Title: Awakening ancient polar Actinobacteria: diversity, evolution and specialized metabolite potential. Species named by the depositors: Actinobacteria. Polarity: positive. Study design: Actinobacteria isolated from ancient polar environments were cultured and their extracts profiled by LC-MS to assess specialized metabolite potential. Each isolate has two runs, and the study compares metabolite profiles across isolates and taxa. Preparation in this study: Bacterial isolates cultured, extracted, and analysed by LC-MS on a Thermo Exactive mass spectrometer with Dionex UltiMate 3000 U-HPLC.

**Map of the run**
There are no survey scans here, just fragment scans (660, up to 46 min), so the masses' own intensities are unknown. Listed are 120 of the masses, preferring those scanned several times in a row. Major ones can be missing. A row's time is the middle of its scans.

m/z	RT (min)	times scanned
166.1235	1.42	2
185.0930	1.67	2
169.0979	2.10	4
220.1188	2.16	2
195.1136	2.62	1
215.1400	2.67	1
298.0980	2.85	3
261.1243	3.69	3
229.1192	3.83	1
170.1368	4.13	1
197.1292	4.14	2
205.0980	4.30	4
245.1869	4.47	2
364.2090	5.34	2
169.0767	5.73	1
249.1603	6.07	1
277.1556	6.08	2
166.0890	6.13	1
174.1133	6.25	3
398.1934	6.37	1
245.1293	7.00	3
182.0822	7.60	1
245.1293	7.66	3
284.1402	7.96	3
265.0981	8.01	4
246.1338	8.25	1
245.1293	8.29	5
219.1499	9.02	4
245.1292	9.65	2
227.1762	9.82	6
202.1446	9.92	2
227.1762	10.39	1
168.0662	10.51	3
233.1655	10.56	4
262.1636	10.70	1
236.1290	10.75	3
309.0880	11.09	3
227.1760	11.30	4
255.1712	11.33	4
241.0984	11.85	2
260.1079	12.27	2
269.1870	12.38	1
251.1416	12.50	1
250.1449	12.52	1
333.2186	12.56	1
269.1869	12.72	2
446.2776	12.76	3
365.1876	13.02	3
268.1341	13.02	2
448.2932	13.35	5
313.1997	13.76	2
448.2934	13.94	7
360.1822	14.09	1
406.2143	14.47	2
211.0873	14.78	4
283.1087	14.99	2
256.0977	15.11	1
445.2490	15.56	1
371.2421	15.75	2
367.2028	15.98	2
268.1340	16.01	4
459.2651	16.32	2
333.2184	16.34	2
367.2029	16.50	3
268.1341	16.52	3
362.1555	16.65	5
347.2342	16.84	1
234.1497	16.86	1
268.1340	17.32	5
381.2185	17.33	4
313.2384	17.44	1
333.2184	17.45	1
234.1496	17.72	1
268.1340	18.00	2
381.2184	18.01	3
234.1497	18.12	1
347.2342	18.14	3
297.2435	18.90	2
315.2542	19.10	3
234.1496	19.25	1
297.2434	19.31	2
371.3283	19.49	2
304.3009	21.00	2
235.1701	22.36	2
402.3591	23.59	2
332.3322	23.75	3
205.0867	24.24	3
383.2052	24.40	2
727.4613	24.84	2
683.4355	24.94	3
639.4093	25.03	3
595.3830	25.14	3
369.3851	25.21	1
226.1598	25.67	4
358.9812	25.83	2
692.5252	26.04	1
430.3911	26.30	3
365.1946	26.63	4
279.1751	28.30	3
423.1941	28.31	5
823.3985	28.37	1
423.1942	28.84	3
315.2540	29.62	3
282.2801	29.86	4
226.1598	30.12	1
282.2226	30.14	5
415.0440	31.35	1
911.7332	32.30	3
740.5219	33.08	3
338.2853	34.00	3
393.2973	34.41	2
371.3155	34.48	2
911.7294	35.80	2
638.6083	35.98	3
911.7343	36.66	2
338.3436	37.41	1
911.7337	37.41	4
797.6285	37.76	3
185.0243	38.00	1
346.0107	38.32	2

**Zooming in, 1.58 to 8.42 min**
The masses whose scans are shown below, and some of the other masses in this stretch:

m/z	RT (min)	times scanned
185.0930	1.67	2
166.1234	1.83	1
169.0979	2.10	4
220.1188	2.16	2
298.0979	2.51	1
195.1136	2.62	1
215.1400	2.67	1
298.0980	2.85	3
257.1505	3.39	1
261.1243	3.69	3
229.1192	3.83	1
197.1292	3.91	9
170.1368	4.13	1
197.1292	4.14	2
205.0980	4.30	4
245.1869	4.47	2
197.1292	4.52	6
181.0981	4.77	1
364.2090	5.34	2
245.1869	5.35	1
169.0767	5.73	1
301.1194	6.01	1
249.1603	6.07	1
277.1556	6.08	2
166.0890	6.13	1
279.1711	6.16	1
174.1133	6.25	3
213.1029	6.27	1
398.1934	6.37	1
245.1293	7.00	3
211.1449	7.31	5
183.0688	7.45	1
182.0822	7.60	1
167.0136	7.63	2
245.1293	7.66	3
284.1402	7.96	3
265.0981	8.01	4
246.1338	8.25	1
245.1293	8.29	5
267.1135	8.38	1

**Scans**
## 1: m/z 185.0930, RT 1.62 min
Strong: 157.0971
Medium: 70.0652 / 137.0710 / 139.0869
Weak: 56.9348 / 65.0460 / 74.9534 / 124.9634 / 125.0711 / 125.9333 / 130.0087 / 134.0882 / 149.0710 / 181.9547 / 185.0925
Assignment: C8H13N2O3+; most likely C8H12N2O3 as [M+H]+. No structure assigned. (p = 0.77).
Ranked candidates for C8H12N2O3 [M+H]+:
- 0.38 O=C1NC(CO)C(=O)N2CCCC12
- 0.04 O=C1C(CO)NC(=O)N2CCCC12
- 0.03 S,R,R-cyclo(Ala, OHPro), CC1N=C(O)C2CC(O)CN2C1=O
- 0.55 something else
Peak formulas, by exact mass:
- 185.0925: C8H13N2O3+ (precursor)
- 157.0971: C7H13N2O2+ (CO lost)
- 149.0710: C8H9N2O+ (2 H2O lost)
- 139.0869: C7H11N2O+ (CH2O2 lost)
- 137.0710: C7H9N2O+ (CH4O2 lost)
- 125.0711: C6H9N2O+ (C2H4O2 lost)
- 70.0652: C4H8N+

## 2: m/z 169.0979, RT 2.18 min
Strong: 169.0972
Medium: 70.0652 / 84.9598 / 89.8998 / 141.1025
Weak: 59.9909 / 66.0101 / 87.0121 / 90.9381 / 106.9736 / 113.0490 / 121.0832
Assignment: C8H13N2O2+; most likely C8H12N2O2 as [M+H]+. No structure assigned. (p = 0.92). Class: Carboxylic acids and derivatives.
Ranked candidates for C8H12N2O2 [M+H]+:
- 0.46 Cyclo(-Ala-Pro), CC1N=C(O)C2CCCN2C1=O
- 0.07 3-cyclopropyl-5-methylpiperazine-2,6-dione, CC1NC(C2CC2)C(=O)NC1=O
- 0.05 3-methyl-6-propan-2-ylidenepiperazine-2,5-dione, CC(C)=C1NC(=O)C(C)NC1=O
- 0.42 something else
Peak formulas, by exact mass:
- 169.0972: C8H13N2O2+ (precursor)
- 141.1025: C7H13N2O+ (CO lost)
- 70.0652: C4H8N+ (C4H5NO2 lost)
- 66.0101: C4H2O+•

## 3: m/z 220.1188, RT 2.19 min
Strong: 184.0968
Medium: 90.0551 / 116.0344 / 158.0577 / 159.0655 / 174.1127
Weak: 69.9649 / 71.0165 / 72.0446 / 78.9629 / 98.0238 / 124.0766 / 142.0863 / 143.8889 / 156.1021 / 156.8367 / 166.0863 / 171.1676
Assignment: Level 3: C9H17NO5 | [M+H]+ | pantothenic acid or isomer | CC(C)(CO)C(O)C(=O)NCCC(=O)O.
Peak formulas, by exact mass:
- 184.0968: C9H14NO3+ (2 H2O lost)
- 174.1127: C8H16NO3+ (CH2O2 lost)
- 166.0863: C9H12NO2+ (3 H2O lost)
- 156.1021: C8H14NO2+ (CH2O2 + H2O lost)
- 116.0344: C4H6NO3+
- 98.0238: C4H4NO2+
- 90.0551: C3H8NO2+
- 72.0446: C3H6NO+

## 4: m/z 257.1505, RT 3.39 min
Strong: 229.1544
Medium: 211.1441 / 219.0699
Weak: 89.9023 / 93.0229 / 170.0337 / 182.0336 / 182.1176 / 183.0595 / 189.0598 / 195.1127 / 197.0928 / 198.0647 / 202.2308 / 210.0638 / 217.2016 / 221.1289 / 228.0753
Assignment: C12H21N2O4+; most likely C12H20N2O4 as [M+H]+. No structure assigned. (p = 0.72).
Peak formulas, by exact mass:
- 229.1544: C11H21N2O3+ (CO lost)
- 211.1441: C11H19N2O2+ (CH2O2 lost)
- 195.1127: C10H15N2O2+ (C2H6O2 lost)

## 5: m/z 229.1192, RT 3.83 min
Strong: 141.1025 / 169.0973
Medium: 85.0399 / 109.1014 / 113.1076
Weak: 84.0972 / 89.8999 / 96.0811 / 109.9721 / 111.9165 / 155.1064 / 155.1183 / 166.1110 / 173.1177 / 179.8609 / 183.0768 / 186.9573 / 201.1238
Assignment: C10H17N2O4+; most likely C10H16N2O4 as [M+H]+. No structure assigned. (p = 0.97). Class: Carboxylic acids and derivatives.
Ranked candidates for C10H16N2O4 [M+H]+:
- 0.31 CC(C)CC1NC(=O)C(CC(=O)O)NC1=O
- 0.69 something else
Peak formulas, by exact mass:
- 201.1238: C9H17N2O3+ (CO lost)
- 183.0768: C8H11N2O3+ (C2H6O lost)
- 173.1177: C9H17O3+ (CN2O lost)
- 169.0973: C8H13N2O2+ (C2H4O2 lost)
- 155.1183: C8H15N2O+ (C2H2O3 lost)
- 155.1064: C9H15O2+ (CH2N2O2 lost)
- 141.1025: C7H13N2O+ (C3H4O3 lost)
- 113.1076: C6H13N2+
- 109.1014: C8H13+
- 96.0811: C6H10N+
- 85.0399: C3H5N2O+

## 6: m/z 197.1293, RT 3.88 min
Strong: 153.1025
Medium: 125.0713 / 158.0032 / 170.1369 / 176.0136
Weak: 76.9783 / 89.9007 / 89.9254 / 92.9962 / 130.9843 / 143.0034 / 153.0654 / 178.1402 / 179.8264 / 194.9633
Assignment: Ion formula C10H17N2O2+; adduct and structure open. (p = 0.98).
Peak formulas, by exact mass:
- 153.1025: C8H13N2O+ (C2H4O lost)
- 153.0654: C7H9N2O2+ (C3H8 lost)
- 125.0713: C6H9N2O+ (C4H8O lost)

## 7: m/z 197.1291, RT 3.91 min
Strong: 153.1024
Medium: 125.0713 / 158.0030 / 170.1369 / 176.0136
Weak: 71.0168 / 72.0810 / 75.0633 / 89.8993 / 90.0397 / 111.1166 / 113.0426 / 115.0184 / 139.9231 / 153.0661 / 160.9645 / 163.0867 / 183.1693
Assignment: Ion formula C10H17N2O2+; adduct and structure open. (p = 0.98).
Peak formulas, by exact mass:
- 163.0867: C9H11N2O+
- 153.1024: C8H13N2O+ (C2H4O lost)
- 153.0661: C7H9N2O2+ (C3H8 lost)
- 125.0713: C6H9N2O+ (C4H8O lost)
- 111.1166: C8H15+ (C2H2N2O2 lost)
- 72.0810: C4H10N+

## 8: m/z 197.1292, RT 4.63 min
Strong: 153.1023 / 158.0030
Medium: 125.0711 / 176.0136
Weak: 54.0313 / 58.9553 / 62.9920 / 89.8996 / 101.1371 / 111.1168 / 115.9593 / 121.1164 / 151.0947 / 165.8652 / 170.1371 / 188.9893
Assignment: Ion formula C10H17N2O2+; adduct and structure open. (p = 0.98).
Peak formulas, by exact mass:
- 153.1023: C8H13N2O+ (C2H4O lost)
- 125.0711: C6H9N2O+ (C4H8O lost)
- 111.1168: C8H15+ (C2H2N2O2 lost)

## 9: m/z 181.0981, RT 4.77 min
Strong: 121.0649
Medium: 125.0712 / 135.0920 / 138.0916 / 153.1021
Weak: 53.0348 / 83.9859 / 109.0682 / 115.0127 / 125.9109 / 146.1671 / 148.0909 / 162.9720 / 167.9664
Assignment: Ion formula C9H13N2O2+; adduct and structure open. (p = 1.00).
Peak formulas, by exact mass:
- 153.1021: C8H13N2O+ (CO lost)
- 138.0916: C8H12NO+ (HNCO lost)
- 135.0920: C8H11N2+ (CH2O2 lost)
- 125.0712: C6H9N2O+ (C3H4O lost)
- 121.0649: C8H9O+ (CH4N2O lost)

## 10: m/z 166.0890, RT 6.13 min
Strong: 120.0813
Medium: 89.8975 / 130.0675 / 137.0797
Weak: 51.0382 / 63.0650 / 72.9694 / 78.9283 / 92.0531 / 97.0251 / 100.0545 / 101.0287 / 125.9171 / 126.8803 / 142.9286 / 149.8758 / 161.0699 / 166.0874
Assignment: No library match. No formula scored well. Mass differences fit 2 H2O to 130.0675.

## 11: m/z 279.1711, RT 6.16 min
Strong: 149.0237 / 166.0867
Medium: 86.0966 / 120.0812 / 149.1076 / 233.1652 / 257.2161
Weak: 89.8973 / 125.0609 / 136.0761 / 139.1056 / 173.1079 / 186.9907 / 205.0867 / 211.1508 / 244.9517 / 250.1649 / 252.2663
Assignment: C15H23N2O3+; most likely C15H22N2O3 as [M+H]+. No structure assigned. (p = 0.94). Class: Carboxylic acids and derivatives.
Ranked candidates for C15H22N2O3 [M+H]+:
- 0.18 H-Leu-Phe-OH, CC(C)CC(N)C(=O)NC(Cc1ccccc1)C(=O)O
- 0.12 H-Ile-Phe, CCC(C)C(N)C(=O)NC(Cc1ccccc1)C(=O)O
- 0.70 something else
Peak formulas, by exact mass:
- 233.1652: C14H21N2O+ (CH2O2 lost)
- 205.0867: C12H13O3+ (C3H10N2 lost)
- 173.1079: C11H13N2+
- 166.0867: C9H12NO2+
- 149.1076: C9H13N2+
- 149.0237: C8H5O3+
- 136.0761: C8H10NO+
- 125.0609: C7H9O2+
- 120.0812: C8H10N+
- 86.0966: C5H12N+

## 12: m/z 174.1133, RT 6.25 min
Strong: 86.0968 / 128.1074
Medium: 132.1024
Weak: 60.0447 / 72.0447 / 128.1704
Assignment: Tentatively N-acetyl-l-leucine, CC(=O)NC(CC(C)C)C(=O)O or a related isomer (C8H15NO3, [M+H]+). (p = 0.63). Class: Carboxylic acids and derivatives.
Peak formulas, by exact mass:
- 132.1024: C6H14NO2+ (C2H2O lost)
- 128.1074: C7H14NO+ (CH2O2 lost)
- 86.0968: C5H12N+ (C3H4O3 lost)

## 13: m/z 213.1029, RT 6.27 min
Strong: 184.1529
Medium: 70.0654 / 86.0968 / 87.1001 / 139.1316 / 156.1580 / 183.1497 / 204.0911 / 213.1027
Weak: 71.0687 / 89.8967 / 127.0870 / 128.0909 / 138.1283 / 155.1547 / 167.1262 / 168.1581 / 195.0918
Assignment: Tentative composition C13H13N2O+. The call may need more than this one scan. Much of the strong signal is not assigned to this ion.

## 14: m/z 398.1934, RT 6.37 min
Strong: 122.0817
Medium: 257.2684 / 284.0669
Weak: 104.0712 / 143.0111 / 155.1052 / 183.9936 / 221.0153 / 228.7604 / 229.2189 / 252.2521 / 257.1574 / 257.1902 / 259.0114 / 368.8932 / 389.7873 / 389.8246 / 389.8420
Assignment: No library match. No formula scored well. Small ions: 122.0817 C4H12NO3+, 104.0712 C4H10NO2+.

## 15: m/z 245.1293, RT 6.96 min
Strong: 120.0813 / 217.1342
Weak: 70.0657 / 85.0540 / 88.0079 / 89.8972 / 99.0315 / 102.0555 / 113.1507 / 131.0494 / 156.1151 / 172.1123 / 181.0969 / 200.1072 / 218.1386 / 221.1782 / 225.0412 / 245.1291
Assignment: Ion formula C14H17N2O2+; adduct and structure open. (p = 1.00). Class: Carboxylic acids and derivatives.
Peak formulas, by exact mass:
- 245.1291: C14H17N2O2+ (precursor)
- 217.1342: C13H17N2O+ (CO lost)
- 200.1072: C13H14NO+ (CH3NO lost)
- 131.0494: C9H7O+
- 120.0813: C8H10N+

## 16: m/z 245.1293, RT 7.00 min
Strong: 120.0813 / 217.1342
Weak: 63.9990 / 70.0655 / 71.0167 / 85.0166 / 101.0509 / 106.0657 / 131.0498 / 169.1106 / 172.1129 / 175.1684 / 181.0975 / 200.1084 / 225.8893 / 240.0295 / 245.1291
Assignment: Ion formula C14H17N2O2+; adduct and structure open. (p = 1.00). Class: Carboxylic acids and derivatives.
Peak formulas, by exact mass:
- 245.1291: C14H17N2O2+ (precursor)
- 217.1342: C13H17N2O+ (CO lost)
- 131.0498: C9H7O+
- 120.0813: C8H10N+

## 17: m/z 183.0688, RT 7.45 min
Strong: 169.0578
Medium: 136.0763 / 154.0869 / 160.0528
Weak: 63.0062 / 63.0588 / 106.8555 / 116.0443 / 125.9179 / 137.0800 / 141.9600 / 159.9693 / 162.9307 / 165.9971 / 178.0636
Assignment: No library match. No formula scored well.

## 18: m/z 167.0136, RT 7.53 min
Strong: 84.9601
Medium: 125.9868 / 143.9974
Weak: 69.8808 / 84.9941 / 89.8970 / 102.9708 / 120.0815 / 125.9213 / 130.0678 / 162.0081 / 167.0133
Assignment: Likely inorganic or metal-containing ion. (p = 0.80)

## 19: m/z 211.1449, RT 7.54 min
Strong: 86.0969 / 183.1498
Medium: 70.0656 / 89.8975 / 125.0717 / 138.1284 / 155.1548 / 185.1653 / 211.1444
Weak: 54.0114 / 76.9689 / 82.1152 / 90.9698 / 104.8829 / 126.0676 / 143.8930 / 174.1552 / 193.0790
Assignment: Ion formula C11H19N2O2+; adduct and structure open. (p = 1.00). Class: Carboxylic acids and derivatives.
Ranked candidates for C11H18N2O2 [M+H]+:
- 0.23 Cyclo(proline-leucine), CC(C)CC1NC(=O)C2CCCN2C1=O
- 0.77 something else
Peak formulas, by exact mass:
- 211.1444: C11H19N2O2+ (precursor)
- 183.1498: C10H19N2O+ (CO lost)
- 155.1548: C9H19N2+ (C2O2 lost)
- 138.1284: C9H16N+ (C2H3NO2 lost)
- 125.0717: C6H9N2O+ (C5H10O lost)
- 86.0969: C5H12N+
- 70.0656: C4H8N+

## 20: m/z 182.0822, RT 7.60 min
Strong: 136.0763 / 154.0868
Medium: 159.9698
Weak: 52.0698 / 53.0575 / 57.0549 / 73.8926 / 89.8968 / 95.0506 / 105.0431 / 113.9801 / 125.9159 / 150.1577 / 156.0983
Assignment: C9H12NO3+; most likely C9H11NO3 as [M+H]+. No structure assigned. (p = 0.90).
Ranked candidates for C9H11NO3 [M+H]+:
- 0.11 3-Hydroxyphenylalanine, NC(Cc1cccc(O)c1)C(=O)O
- 0.89 something else
Peak formulas, by exact mass:
- 154.0868: C8H12NO2+ (CO lost)
- 136.0763: C8H10NO+ (CH2O2 lost)

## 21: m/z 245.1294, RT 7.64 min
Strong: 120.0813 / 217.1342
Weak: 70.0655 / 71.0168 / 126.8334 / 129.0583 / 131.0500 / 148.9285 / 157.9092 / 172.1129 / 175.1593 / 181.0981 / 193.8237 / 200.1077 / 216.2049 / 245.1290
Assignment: [M+H]+ of C14H16N2O2: cyclo(L-Phe-D-Pro), O=C1NC(Cc2ccccc2)C(=O)N2CCCC12, or an isomer much like it. (p = 0.96). Class: Carboxylic acids and derivatives.
Peak formulas, by exact mass:
- 245.1290: C14H17N2O2+ (precursor)
- 217.1342: C13H17N2O+ (CO lost)
- 120.0813: C8H10N+

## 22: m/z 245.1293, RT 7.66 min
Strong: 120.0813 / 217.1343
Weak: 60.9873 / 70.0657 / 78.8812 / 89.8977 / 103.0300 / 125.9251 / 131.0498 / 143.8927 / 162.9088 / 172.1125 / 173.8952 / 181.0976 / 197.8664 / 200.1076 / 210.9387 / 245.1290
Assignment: Ion formula C14H17N2O2+; adduct and structure open. (p = 1.00). Class: Carboxylic acids and derivatives.
Peak formulas, by exact mass:
- 245.1290: C14H17N2O2+ (precursor)
- 217.1343: C13H17N2O+ (CO lost)
- 120.0813: C8H10N+

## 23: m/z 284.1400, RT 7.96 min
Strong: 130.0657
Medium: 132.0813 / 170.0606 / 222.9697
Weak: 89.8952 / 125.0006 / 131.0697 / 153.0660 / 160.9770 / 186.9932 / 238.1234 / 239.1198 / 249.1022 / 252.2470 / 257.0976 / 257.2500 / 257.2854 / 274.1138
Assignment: [M+H]+ of C16H17N3O2: cyclo(L-Trp-L-Pro), O=C1NC(Cc2c[nH]c3ccccc23)C(=O)N2CCCC12, or an isomer much like it. (p = 0.93).
Peak formulas, by exact mass:
- 170.0606: C11H8NO+
- 153.0660: C7H9N2O2+
- 132.0813: C9H10N+
- 130.0657: C9H8N+

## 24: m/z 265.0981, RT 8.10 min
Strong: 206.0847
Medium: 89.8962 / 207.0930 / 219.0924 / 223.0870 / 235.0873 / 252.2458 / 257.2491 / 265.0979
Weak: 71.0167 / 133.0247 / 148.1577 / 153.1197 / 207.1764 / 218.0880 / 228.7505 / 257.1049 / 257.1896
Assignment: C16H13N2O2+; most likely C16H12N2O2 as [M+H]+. No structure assigned. (p = 0.90).
Peak formulas, by exact mass:
- 265.0979: C16H13N2O2+ (precursor)
- 235.0873: C15H11N2O+ (CH2O lost)
- 223.0870: C14H11N2O+ (C2H2O lost)
- 219.0924: C15H11N2+ (CH2O2 lost)
- 207.0930: C14H11N2+ (C2H2O2 lost)
- 206.0847: C14H10N2+•

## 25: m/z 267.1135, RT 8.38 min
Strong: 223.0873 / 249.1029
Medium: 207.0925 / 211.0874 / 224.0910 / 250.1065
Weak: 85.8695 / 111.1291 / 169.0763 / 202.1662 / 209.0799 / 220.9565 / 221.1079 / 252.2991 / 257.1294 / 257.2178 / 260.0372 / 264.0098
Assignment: C16H15N2O2+; most likely C16H14N2O2 as [M+H]+. No structure assigned. (p = 0.92).
Ranked candidates for C16H14N2O2 [M+H]+:
- 0.11 O=CCCCC(=O)c1nccc2c1[nH]c1ccccc12 (in silico)
- 0.05 CC(=O)CCC(=O)c1nccc2c1[nH]c1ccccc12 (in silico)
- 0.84 something else
Peak formulas, by exact mass:
- 249.1029: C16H13N2O+ (H2O lost)
- 223.0873: C14H11N2O+ (C2H4O lost)
- 221.1079: C15H13N2+ (CH2O2 lost)
- 211.0874: C13H11N2O+ (C3H4O lost)
- 207.0925: C14H11N2+ (C2H4O2 lost)
- 169.0763: C11H9N2+ (C5H6O2 lost)

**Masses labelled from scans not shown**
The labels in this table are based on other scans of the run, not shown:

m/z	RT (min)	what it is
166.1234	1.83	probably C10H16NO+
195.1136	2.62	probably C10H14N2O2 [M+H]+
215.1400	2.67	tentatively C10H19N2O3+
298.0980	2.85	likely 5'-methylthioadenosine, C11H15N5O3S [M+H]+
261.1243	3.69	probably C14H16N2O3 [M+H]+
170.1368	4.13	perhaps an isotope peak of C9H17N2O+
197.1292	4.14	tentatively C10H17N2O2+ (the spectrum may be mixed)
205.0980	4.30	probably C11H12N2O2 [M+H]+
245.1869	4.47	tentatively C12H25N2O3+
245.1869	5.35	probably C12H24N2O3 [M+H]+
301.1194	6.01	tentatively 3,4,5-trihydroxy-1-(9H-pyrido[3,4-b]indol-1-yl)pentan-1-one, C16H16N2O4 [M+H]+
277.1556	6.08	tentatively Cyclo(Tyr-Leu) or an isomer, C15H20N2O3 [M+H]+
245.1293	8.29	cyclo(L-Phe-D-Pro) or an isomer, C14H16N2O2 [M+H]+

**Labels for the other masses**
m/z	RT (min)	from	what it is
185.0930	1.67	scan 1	probably C8H12N2O3 [M+H]+
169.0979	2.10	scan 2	probably C8H12N2O2 [M+H]+
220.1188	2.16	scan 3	tentatively pantothenic acid or an isomer, C9H17NO5 [M+H]+
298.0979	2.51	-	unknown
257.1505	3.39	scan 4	probably C12H20N2O4 [M+H]+
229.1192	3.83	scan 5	probably C10H16N2O4 [M+H]+
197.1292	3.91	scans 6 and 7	C10H17N2O2+
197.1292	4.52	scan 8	C10H17N2O2+
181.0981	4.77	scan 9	C9H13N2O2+
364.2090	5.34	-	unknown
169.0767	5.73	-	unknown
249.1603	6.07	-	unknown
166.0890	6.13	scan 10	unknown
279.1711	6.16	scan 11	probably C15H22N2O3 [M+H]+
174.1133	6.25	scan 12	tentatively N-acetyl-l-leucine or an isomer, C8H15NO3 [M+H]+
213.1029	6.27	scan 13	tentatively C13H13N2O+ (the spectrum may be mixed)
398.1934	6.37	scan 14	unknown
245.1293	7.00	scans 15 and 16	C14H17N2O2+
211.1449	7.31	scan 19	C11H19N2O2+
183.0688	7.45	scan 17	unknown
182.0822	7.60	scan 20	probably C9H11NO3 [M+H]+
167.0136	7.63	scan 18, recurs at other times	probably an inorganic or metal-containing ion (perhaps background, or a peak's tail)
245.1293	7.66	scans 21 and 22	cyclo(L-Phe-D-Pro) or an isomer, C14H16N2O2 [M+H]+
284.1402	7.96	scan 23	cyclo(L-Trp-L-Pro) or an isomer, C16H17N3O2 [M+H]+
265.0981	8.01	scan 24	probably C16H12N2O2 [M+H]+
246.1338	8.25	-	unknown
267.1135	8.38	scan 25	probably C16H14N2O2 [M+H]+